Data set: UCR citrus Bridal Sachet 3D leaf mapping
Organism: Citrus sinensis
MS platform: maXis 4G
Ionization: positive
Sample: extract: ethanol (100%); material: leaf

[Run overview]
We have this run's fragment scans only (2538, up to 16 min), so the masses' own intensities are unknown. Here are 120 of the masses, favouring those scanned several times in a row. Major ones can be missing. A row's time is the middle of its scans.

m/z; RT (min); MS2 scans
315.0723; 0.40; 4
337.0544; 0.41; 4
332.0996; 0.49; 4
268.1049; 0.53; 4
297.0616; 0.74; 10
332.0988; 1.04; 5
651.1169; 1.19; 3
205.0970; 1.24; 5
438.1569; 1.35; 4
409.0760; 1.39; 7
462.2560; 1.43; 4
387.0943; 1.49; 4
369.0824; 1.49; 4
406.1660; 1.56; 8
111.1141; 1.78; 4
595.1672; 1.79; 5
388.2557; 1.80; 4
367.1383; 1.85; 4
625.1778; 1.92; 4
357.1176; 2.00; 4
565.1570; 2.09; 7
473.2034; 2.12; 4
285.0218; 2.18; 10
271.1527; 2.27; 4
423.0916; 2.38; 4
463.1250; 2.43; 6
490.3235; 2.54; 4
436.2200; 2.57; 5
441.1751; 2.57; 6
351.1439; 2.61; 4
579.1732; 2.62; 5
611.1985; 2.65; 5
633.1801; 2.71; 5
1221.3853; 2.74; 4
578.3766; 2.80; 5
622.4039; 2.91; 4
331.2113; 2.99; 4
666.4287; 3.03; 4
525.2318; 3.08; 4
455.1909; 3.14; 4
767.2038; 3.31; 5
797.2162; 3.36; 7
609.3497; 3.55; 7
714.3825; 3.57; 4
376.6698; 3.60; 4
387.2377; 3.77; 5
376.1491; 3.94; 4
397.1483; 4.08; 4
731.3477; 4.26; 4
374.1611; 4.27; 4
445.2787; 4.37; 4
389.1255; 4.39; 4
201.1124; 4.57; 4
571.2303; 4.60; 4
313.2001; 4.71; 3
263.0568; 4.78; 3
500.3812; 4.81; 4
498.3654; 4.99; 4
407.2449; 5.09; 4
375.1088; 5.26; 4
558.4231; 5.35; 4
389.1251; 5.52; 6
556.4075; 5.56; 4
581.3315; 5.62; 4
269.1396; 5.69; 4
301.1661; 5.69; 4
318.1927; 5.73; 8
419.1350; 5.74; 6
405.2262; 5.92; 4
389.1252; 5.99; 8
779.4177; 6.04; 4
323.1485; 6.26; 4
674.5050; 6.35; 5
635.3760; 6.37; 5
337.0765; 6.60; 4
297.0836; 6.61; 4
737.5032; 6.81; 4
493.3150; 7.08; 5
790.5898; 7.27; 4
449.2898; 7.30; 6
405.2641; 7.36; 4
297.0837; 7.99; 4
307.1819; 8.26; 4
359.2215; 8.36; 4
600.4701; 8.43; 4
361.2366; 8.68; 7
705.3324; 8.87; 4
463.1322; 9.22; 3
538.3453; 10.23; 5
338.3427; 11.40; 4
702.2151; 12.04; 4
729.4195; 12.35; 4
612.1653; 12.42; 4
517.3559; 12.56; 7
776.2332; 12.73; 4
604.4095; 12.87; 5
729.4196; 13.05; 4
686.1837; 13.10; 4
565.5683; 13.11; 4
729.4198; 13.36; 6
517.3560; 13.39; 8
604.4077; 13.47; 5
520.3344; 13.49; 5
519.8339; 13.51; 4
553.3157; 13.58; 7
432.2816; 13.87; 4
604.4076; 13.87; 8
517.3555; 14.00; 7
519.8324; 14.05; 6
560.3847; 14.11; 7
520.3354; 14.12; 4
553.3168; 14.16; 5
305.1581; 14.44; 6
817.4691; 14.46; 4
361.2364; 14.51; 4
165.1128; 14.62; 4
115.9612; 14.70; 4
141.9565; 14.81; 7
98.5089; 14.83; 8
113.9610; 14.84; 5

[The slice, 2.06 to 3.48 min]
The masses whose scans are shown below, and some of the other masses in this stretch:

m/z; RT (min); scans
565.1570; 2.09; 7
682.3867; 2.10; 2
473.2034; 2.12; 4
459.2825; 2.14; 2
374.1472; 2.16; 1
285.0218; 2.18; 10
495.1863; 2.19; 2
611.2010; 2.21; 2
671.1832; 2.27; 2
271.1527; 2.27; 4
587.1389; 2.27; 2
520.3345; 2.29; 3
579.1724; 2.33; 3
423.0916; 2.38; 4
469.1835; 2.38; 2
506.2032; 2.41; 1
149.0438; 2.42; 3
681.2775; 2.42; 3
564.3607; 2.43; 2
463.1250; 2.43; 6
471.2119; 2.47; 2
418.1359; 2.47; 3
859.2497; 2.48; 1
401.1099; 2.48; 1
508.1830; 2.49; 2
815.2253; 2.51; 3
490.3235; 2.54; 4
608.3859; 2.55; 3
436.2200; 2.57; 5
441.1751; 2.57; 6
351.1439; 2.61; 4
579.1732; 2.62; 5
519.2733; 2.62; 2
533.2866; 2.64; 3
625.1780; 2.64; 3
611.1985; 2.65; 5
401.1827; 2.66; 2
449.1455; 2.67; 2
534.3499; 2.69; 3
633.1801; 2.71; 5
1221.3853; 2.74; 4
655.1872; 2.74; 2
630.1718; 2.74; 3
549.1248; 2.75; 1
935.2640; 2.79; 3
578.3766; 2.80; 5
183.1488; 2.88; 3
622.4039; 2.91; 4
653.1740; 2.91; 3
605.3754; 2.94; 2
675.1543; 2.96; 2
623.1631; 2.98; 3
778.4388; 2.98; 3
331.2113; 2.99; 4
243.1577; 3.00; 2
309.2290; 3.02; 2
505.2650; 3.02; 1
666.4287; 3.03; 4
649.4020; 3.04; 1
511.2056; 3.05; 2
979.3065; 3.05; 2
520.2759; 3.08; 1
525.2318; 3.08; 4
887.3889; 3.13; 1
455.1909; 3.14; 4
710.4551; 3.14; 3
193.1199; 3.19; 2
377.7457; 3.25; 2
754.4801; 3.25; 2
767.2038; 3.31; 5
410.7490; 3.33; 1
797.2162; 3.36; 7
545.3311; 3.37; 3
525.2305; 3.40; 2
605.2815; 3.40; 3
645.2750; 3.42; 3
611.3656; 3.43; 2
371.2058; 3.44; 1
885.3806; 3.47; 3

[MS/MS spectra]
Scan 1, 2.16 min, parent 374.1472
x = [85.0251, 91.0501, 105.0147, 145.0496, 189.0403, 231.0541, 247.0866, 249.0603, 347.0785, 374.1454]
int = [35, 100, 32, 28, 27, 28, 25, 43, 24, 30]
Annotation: Tentative composition C16H24NO9+. This scan alone may not settle the call. Some main peaks are unassigned, so the spectrum may be mixed.

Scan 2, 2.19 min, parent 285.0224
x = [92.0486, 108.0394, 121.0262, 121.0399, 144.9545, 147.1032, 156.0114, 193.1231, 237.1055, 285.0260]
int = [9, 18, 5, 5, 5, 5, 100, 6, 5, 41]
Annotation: Fragment formulas: 156.0114 C6H6NO2S+, 92.0486 C6H6N+. [M+H]+ of C10H9ClN4O2S; best candidate, uncertain: Sulfachloropyridazine, Nc1ccc(S(=O)(=O)Nc2ccc(Cl)nn2)cc1. Confidence 0.58. Likely class: Benzene and substituted derivatives.
Candidates for C10H9ClN4O2S [M+H]+, with the chance of each:
Sulfachloropyridazine, Nc1ccc(S(=O)(=O)Nc2ccc(Cl)nn2)cc1, p=0.58
Sulfaclozine, Nc1ccc(S(=O)(=O)Nc2cncc(Cl)n2)cc1, p=0.19
other, p=0.23

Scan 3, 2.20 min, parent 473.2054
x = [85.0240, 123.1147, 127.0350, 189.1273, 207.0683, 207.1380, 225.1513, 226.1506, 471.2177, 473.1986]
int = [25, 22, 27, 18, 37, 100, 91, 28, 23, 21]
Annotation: Tentative composition C22H33O11+. This scan alone may not settle the call. Some main peaks are unassigned, so the spectrum may be mixed.

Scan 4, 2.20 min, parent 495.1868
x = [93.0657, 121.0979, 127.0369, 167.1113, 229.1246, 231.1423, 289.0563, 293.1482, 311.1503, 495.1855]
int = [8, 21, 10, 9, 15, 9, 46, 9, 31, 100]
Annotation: Tentative composition C24H31O11+. This scan alone may not settle the call.

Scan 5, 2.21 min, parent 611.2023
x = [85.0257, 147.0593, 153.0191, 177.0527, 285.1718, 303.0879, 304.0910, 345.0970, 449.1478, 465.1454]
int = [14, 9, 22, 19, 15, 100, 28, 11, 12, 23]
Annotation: Peaks explained: 345.0970 C18H17O7+, 303.0879 C16H15O6+, 177.0527 C10H9O3+, 153.0191 C7H5O4+. [M+H]+ of C28H34O15; a weak lead is Hesperidin, COc1ccc(C2CC(=O)c3c(O)cc(OC4OC(COC5OC(C)C(O)C(O)C5O)C(O)C(O)C4O)cc3O2)cc1O or something close to it. Confidence 0.64. Likely class: Flavonoids.

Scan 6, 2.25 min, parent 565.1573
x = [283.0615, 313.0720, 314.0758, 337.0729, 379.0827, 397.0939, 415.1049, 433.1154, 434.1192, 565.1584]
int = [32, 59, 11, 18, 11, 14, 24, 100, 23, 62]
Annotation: Assigned product ions: 433.1154 C21H21O10+, 379.0827 C14H19O12+, 337.0729 C12H17O11+, 313.0720 C17H13O6+, 283.0615 C16H11O5+. Likely formula C26H28O14 ([M+H]+, ion C26H29O14+). Confidence 1.00. Likely class: Flavonoids.
Candidates for C26H28O14 [M+H]+, with the chance of each:
Isovitexin 2''-O-arabinoside, O=c1cc(-c2ccc(O)cc2)oc2cc(O)c(C3OC(CO)C(O)C(O)C3OC3OCC(O)C(O)C3O)c(O)c12, p=0.10
O=c1cc(-c2ccc(O)cc2)oc2c(C3OC(CO)C(O)C(O)C3OC3OCC(O)C(O)C3O)c(O)cc(O)c12, p=0.06
O=c1cc(-c2ccc(O)cc2)oc2c(C3OC(CO)C(O)C(O)C3OC3OC(CO)C(O)C3O)c(O)cc(O)c12, p=0.04
other, p=0.80

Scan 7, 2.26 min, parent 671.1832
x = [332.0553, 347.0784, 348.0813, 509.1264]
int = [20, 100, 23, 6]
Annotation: Fragments: 509.1264 C23H25O13+, 347.0784 C10H19O13+. Likely formula C29H34O18 ([M+H]+, ion C29H35O18+). Confidence 0.98. Likely class: Flavonoids.
Candidates for C29H34O18 [M+H]+, with the chance of each:
COc1cc(-c2oc3cc(O)c(OC)c(O)c3c(=O)c2OC2OC(COC3OC(CO)C(O)C(O)C3O)C(O)C(O)C2O)ccc1O, p=0.08
Limocitrin 3-O-sophoroside, COc1cc(-c2oc3c(OC)c(O)cc(O)c3c(=O)c2OC2OC(CO)C(O)C(O)C2OC2OC(CO)C(O)C(O)C2O)ccc1O, p=0.03
COc1cc(-c2oc3c(OC)c(O)cc(O)c3c(=O)c2OC2OC(COC3OC(CO)C(O)C(O)C3O)C(O)C(O)C2O)ccc1O (in silico), p=0.03
other, p=0.86

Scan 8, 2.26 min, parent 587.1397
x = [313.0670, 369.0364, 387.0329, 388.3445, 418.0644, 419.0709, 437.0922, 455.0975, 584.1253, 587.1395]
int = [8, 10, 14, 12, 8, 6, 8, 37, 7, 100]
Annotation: [M+Na]+ of C26H28O14; a weak lead is Isovitexin 2''-O-arabinoside, O=c1cc(-c2ccc(O)cc2)oc2cc(O)c(C3OC(CO)C(O)C(O)C3OC3OCC(O)C(O)C3O)c(O)c12 or something close to it. This scan alone may not settle the call. Confidence 0.54.
Candidates for C26H28O14 [M+Na]+, with the chance of each:
Isovitexin 2''-O-arabinoside, O=c1cc(-c2ccc(O)cc2)oc2cc(O)c(C3OC(CO)C(O)C(O)C3OC3OCC(O)C(O)C3O)c(O)c12, p=0.13
O=c1cc(-c2ccc(O)cc2)oc2c(C3OC(CO)C(O)C(O)C3OC3OC(CO)C(O)C3O)c(O)cc(O)c12, p=0.06
other, p=0.81

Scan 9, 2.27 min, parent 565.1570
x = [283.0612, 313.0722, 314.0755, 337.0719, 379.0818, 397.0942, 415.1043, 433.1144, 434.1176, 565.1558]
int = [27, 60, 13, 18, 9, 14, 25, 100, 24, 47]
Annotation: Fragment formulas: 433.1144 C21H21O10+, 337.0719 C19H13O6+, 313.0722 C17H13O6+, 283.0612 C16H11O5+. Likely formula C26H28O14 ([M+H]+, ion C26H29O14+). Confidence 1.00. Likely class: Flavonoids.
Candidates for C26H28O14 [M+H]+, with the chance of each:
Isovitexin 2''-O-arabinoside, O=c1cc(-c2ccc(O)cc2)oc2cc(O)c(C3OC(CO)C(O)C(O)C3OC3OCC(O)C(O)C3O)c(O)c12, p=0.10
O=c1cc(-c2ccc(O)cc2)oc2c(C3OC(CO)C(O)C(O)C3OC3OCC(O)C(O)C3O)c(O)cc(O)c12, p=0.06
O=c1cc(-c2ccc(O)cc2)oc2c(C3OC(CO)C(O)C(O)C3OC3OC(CO)C(O)C3O)c(O)cc(O)c12, p=0.04
other, p=0.80

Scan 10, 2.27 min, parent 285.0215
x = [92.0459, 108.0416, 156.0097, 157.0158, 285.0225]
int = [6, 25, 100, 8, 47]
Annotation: [M+H]+ of C10H9ClN4O2S, probably Sulfachloropyridazine, Nc1ccc(S(=O)(=O)Nc2ccc(Cl)nn2)cc1. Confidence 0.89. Likely class: Benzene and substituted derivatives.
Candidates for C10H9ClN4O2S [M+H]+, with the chance of each:
Sulfachloropyridazine, Nc1ccc(S(=O)(=O)Nc2ccc(Cl)nn2)cc1, p=0.89
Sulfaclozine, Nc1ccc(S(=O)(=O)Nc2cncc(Cl)n2)cc1, p=0.04
other, p=0.07

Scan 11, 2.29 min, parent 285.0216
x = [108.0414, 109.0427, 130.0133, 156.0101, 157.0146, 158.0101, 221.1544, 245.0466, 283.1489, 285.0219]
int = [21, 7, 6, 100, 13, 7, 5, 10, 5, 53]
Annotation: Fragment formulas: 158.0101 C5H5ClN3O+, 156.0101 C6H6NO2S+. [M+H]+ of C10H9ClN4O2S; best candidate, uncertain: Sulfachloropyridazine, Nc1ccc(S(=O)(=O)Nc2ccc(Cl)nn2)cc1. Confidence 0.58. Likely class: Benzene and substituted derivatives.
Candidates for C10H9ClN4O2S [M+H]+, with the chance of each:
Sulfachloropyridazine, Nc1ccc(S(=O)(=O)Nc2ccc(Cl)nn2)cc1, p=0.58
Sulfaclozine, Nc1ccc(S(=O)(=O)Nc2cncc(Cl)n2)cc1, p=0.35
other, p=0.07

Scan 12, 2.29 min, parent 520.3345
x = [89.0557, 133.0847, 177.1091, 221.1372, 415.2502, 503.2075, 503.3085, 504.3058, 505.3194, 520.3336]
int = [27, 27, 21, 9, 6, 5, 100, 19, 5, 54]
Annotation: [M+NH4]+ of C22H46O12; best candidate, uncertain: undecaethylene glycol, OCCOCCOCCOCCOCCOCCOCCOCCOCCOCCOCCO. This scan alone may not settle the call. Confidence 0.56.
Candidates for C22H46O12 [M+NH4]+, with the chance of each:
undecaethylene glycol, OCCOCCOCCOCCOCCOCCOCCOCCOCCOCCOCCO, p=0.56
other, p=0.44

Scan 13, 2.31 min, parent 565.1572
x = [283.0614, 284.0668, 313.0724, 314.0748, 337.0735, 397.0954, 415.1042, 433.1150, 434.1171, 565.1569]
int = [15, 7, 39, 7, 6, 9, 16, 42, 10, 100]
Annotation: Assigned ions: 433.1150 C21H21O10+, 397.0954 C14H21O13+, 283.0614 C16H11O5+. Likely formula C26H28O14 ([M+H]+, ion C26H29O14+). Confidence 1.00. Likely class: Flavonoids.
Candidates for C26H28O14 [M+H]+, with the chance of each:
Isovitexin 2''-O-arabinoside, O=c1cc(-c2ccc(O)cc2)oc2cc(O)c(C3OC(CO)C(O)C(O)C3OC3OCC(O)C(O)C3O)c(O)c12, p=0.10
O=c1cc(-c2ccc(O)cc2)oc2c(C3OC(CO)C(O)C(O)C3OC3OCC(O)C(O)C3O)c(O)cc(O)c12, p=0.06
O=c1cc(-c2ccc(O)cc2)oc2c(C3OC(CO)C(O)C(O)C3OC3OC(CO)C(O)C3O)c(O)cc(O)c12, p=0.04
other, p=0.80

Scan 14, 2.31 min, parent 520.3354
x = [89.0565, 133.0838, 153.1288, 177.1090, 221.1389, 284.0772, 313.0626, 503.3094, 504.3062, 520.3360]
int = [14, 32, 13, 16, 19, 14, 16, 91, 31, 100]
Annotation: Tentative composition C22H50NO12+.

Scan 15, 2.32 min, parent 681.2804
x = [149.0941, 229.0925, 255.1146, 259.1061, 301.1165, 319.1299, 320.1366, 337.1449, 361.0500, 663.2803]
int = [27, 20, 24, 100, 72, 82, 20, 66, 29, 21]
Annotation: Formula candidates: C27H45N4O16+, score 0.29.

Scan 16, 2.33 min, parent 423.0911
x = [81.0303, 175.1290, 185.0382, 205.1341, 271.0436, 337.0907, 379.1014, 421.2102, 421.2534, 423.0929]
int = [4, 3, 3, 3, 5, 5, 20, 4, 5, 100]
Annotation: Precursor loses CO2 to 379.1014, C3H2O3 to 337.0907.

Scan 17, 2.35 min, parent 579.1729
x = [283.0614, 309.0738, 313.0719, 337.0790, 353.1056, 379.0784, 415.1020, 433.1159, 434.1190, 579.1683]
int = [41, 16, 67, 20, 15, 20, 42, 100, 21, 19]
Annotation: Fragments: 415.1020 C21H19O9+, 313.0719 C17H13O6+, 309.0738 C18H13O5+, 283.0614 C16H11O5+. Ion formula C27H31O14+; adduct and structure open. Confidence 1.00.

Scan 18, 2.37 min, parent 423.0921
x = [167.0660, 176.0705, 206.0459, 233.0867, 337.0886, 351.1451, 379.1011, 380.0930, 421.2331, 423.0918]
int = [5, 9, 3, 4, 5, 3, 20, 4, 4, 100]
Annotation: Tentative composition C17H20NaO11+. This scan alone may not settle the call.

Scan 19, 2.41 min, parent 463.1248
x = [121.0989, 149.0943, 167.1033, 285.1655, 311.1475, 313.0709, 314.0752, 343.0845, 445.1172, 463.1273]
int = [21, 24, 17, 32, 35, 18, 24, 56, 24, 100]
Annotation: Formula candidates: C21H24N2O8P+, score 0.34.

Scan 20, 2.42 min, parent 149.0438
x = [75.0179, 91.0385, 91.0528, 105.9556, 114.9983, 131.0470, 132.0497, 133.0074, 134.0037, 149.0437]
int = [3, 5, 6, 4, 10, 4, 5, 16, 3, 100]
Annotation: Tentative composition C5H9O5+. This scan alone may not settle the call.

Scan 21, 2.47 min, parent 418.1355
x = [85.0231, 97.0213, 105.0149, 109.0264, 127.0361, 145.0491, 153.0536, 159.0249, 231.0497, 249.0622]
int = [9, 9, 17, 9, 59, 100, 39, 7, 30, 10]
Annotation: Likely formula C17H20O11 ([M+NH4]+, ion C17H24NO11+). This scan alone may not settle the call. Confidence 0.75.

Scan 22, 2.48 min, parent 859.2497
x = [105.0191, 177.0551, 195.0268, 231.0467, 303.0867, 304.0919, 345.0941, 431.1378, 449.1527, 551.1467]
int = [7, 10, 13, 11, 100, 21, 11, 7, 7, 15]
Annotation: Fragments: 551.1467 C18H31O19+, 345.0941 C18H17O7+, 303.0867 C16H15O6+, 195.0268 C9H7O5+. Likely formula C37H46O23 ([M+H]+, ion C37H47O23+). Confidence 0.79.

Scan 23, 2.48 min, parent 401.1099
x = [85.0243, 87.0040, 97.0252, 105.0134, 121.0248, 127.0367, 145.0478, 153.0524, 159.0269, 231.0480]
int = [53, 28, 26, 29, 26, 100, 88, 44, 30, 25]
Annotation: Elutes with scan 21, and the two masses fit one molecule, C17H20O11, as [M+NH4]+ there and [M+H]+ here. The ion is then C17H21O11+.

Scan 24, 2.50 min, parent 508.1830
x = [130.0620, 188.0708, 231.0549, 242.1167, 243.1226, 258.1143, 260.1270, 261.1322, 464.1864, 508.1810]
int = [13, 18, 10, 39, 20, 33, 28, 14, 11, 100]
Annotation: Likely formula C24H29NO11 ([M+H]+, ion C24H30NO11+). This scan alone may not settle the call. Confidence 0.84.

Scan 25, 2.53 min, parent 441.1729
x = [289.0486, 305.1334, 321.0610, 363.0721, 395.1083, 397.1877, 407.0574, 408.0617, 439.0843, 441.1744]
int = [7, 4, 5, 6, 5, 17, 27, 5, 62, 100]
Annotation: Tentative composition C19H30NaO10+. This scan alone may not settle the call.

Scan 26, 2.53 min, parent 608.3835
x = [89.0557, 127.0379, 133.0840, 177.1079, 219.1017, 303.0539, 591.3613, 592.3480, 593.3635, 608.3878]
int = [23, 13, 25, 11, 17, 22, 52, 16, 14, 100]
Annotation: Assigned ions: 591.3613 C26H55O14+, 303.0539 C8H15O12+, 219.1017 C13H15O3+, 133.0840 C6H13O3+. Tentative composition C26H58NO14+. Confidence 0.75.

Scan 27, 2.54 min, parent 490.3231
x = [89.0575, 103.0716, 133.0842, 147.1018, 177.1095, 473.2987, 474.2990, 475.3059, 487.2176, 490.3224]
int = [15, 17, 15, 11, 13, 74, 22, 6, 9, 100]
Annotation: Tentative composition C21H48NO11+. This scan alone may not settle the call.

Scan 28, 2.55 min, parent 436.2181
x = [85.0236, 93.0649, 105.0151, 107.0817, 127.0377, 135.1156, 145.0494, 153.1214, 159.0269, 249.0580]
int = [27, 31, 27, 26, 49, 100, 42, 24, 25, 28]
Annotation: Assigned product ions: 249.0580 C9H13O8+, 159.0269 C6H7O5+, 145.0494 C6H9O4+, 135.1156 C10H15+, 127.0377 C6H7O3+. Tentative composition C19H34NO10+. Confidence 0.88.

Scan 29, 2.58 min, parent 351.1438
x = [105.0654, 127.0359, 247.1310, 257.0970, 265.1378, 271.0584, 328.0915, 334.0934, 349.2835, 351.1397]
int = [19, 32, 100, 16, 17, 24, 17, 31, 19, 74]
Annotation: Tentative composition C16H24NaO7+. This scan alone may not settle the call. Confidence 0.78.

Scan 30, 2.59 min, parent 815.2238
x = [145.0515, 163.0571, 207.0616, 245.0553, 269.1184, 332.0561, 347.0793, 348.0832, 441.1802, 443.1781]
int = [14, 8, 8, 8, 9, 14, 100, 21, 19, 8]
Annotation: Fragments: 441.1802 C32H25O2+, 347.0793 C10H19O13+, 269.1184 C17H17O3+. Tentative composition C35H43O22+. Confidence 0.83.

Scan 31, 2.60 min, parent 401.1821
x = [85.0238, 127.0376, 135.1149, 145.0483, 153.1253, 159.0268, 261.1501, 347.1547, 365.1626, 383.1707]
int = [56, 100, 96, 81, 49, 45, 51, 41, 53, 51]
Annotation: Likely formula C19H28O9 ([M+H]+, ion C19H29O9+). This scan alone may not settle the call. Confidence 0.84.

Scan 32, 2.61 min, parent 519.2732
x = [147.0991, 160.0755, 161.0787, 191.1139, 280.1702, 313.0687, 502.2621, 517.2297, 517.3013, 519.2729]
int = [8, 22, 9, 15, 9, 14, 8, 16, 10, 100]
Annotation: Likely formula C27H38N2O8 ([M+H]+, ion C27H39N2O8+). This scan alone may not settle the call. Confidence 0.71.

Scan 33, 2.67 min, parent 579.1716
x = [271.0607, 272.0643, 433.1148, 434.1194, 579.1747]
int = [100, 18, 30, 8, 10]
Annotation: Fragment formulas: 433.1148 C21H21O10+, 271.0607 C15H11O5+. [M+H]+ of C27H30O14; a weak lead is Isorhoifolin, CC1OC(OCC2OC(Oc3cc(O)c4c(=O)cc(-c5ccc(O)cc5)oc4c3)C(O)C(O)C2O)C(O)C(O)C1O or something close to it. Confidence 0.68.

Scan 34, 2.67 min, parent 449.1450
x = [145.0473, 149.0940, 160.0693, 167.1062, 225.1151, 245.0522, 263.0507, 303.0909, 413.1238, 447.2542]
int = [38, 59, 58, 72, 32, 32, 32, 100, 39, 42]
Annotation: Tentative composition C22H25O10+. This scan alone may not settle the call. Some main peaks are unassigned, so the spectrum may be mixed.

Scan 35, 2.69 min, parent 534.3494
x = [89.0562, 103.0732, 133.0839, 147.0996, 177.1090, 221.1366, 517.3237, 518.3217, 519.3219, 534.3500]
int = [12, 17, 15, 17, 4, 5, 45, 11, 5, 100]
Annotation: Fragments: 517.3237 C23H49O12+, 221.1366 C10H21O5+, 147.0996 C7H15O3+, 133.0839 C6H13O3+. [M+NH4]+ of C23H48O12; best candidate, uncertain: COCCOCCOCCOCCOCCOCCOCCOCCOCCOCCOCCO. Confidence 0.50. Likely class: Organooxygen compounds.
Candidates for C23H48O12 [M+NH4]+, with the chance of each:
COCCOCCOCCOCCOCCOCCOCCOCCOCCOCCOCCO, p=0.50
other, p=0.50

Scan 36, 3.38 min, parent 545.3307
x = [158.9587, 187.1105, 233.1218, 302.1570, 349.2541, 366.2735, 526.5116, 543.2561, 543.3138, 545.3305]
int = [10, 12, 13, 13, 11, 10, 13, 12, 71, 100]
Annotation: No annotation.

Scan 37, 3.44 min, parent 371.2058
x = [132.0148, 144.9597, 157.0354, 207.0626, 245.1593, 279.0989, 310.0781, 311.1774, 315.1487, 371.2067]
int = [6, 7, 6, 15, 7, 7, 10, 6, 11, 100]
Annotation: Not annotated.

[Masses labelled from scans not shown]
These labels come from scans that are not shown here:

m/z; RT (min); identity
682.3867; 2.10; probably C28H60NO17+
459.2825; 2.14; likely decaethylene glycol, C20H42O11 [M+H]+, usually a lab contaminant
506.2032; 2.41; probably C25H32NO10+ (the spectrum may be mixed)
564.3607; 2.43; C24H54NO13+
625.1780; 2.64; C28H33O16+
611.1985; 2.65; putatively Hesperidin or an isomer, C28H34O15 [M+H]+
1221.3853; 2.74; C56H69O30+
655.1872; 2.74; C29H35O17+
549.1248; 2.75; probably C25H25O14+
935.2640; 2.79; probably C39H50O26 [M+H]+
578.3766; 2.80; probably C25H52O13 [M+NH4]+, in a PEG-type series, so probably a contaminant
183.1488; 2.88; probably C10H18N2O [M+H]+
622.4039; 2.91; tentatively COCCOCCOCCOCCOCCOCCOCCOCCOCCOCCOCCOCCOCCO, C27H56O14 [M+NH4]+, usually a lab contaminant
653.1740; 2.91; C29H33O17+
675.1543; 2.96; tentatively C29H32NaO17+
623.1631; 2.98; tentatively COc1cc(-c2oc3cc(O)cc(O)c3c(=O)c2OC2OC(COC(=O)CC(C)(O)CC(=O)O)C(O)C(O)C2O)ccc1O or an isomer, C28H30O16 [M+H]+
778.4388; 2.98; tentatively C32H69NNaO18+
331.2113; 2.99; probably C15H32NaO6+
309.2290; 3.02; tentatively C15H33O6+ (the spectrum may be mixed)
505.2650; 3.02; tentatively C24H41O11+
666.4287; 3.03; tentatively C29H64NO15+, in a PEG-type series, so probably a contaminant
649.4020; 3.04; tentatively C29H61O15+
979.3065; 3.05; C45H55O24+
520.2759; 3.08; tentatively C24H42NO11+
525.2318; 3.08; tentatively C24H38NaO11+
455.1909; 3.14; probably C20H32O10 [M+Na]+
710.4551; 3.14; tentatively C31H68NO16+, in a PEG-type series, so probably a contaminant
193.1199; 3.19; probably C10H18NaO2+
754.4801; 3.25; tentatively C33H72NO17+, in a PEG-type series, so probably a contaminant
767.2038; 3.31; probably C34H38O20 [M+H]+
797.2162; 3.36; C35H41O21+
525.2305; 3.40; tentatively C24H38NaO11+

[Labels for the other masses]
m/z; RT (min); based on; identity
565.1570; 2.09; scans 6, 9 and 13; probably C26H28O14 [M+H]+
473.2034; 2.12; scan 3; tentatively C22H33O11+ (the spectrum may be mixed)
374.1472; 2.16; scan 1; tentatively C16H24NO9+ (the spectrum may be mixed)
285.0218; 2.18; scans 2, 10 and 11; likely Sulfachloropyridazine, C10H9ClN4O2S [M+H]+, often an added standard
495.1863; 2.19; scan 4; tentatively C24H31O11+
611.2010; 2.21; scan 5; tentatively Hesperidin or an isomer, C28H34O15 [M+H]+
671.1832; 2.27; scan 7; probably C29H34O18 [M+H]+
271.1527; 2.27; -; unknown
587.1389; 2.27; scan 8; tentatively Isovitexin 2''-O-arabinoside or an isomer, C26H28O14 [M+Na]+
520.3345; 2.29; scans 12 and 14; tentatively undecaethylene glycol, C22H46O12 [M+NH4]+, usually a lab contaminant
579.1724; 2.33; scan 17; C27H31O14+
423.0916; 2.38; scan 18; tentatively C17H20NaO11+
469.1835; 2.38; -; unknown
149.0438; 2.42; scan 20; tentatively C5H9O5+
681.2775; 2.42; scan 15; unknown
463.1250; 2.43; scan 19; unknown
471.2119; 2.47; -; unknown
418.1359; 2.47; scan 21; probably C17H20O11 [M+NH4]+
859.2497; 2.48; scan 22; probably C37H46O23 [M+H]+
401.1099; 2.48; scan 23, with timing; probably [M+H]+ of the molecule that gives 418.1359 (C17H20O11)
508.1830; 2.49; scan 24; probably C24H29NO11 [M+H]+
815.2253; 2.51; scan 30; tentatively C35H43O22+
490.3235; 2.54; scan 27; tentatively C21H48NO11+, in a PEG-type series, so probably a contaminant
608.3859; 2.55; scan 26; tentatively C26H58NO14+
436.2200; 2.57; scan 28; tentatively C19H34NO10+
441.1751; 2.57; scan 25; tentatively C19H30NaO10+
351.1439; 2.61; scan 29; tentatively C16H24NaO7+
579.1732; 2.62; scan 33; tentatively Isorhoifolin or an isomer, C27H30O14 [M+H]+
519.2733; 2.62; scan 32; probably C27H38N2O8 [M+H]+
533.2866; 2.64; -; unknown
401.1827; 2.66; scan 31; probably C19H28O9 [M+H]+
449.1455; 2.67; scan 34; tentatively C22H25O10+ (the spectrum may be mixed)
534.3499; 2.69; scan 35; tentatively COCCOCCOCCOCCOCCOCCOCCOCCOCCOCCOCCO, C23H48O12 [M+NH4]+, usually a lab contaminant
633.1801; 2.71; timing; probably [M+Na]+ of the molecule that gives 611.1985 (putatively Hesperidin or an isomer)
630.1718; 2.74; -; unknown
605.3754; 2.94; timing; probably [M+H]+ of the molecule that gives 622.4039 (tentatively COCCOCCOCCOCCOCCOCCOCCOCCOCCOCCOCCOCCOCCO), usually a lab contaminant
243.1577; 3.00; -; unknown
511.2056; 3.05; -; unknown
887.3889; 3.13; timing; probably [2M+Na]+ of the molecule that gives 455.1909 (C20H32O10)
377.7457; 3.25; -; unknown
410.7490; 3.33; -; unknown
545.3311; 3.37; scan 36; unknown
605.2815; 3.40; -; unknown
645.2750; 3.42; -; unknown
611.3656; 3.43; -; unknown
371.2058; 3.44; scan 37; unknown
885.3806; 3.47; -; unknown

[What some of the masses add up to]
- At 2.47 min, 2 masses probably come from one molecule, C17H20O11: 418.1359 [M+NH4]+ and 401.1099 [M+H]+.
- At 2.65 min, 2 masses probably come from one molecule, putatively Hesperidin or an isomer (C28H34O15): 611.1985 [M+H]+ and 633.1801 [M+Na]+.
- At 2.91 min, 2 masses probably come from one molecule, tentatively COCCOCCOCCOCCOCCOCCOCCOCCOCCOCCOCCOCCOCCO (C27H56O14), usually a lab contaminant: 622.4039 [M+NH4]+ and 605.3754 [M+H]+.
- At 3.14 min, 2 masses probably come from one molecule, C20H32O10: 455.1909 [M+Na]+ and 887.3889 [2M+Na]+.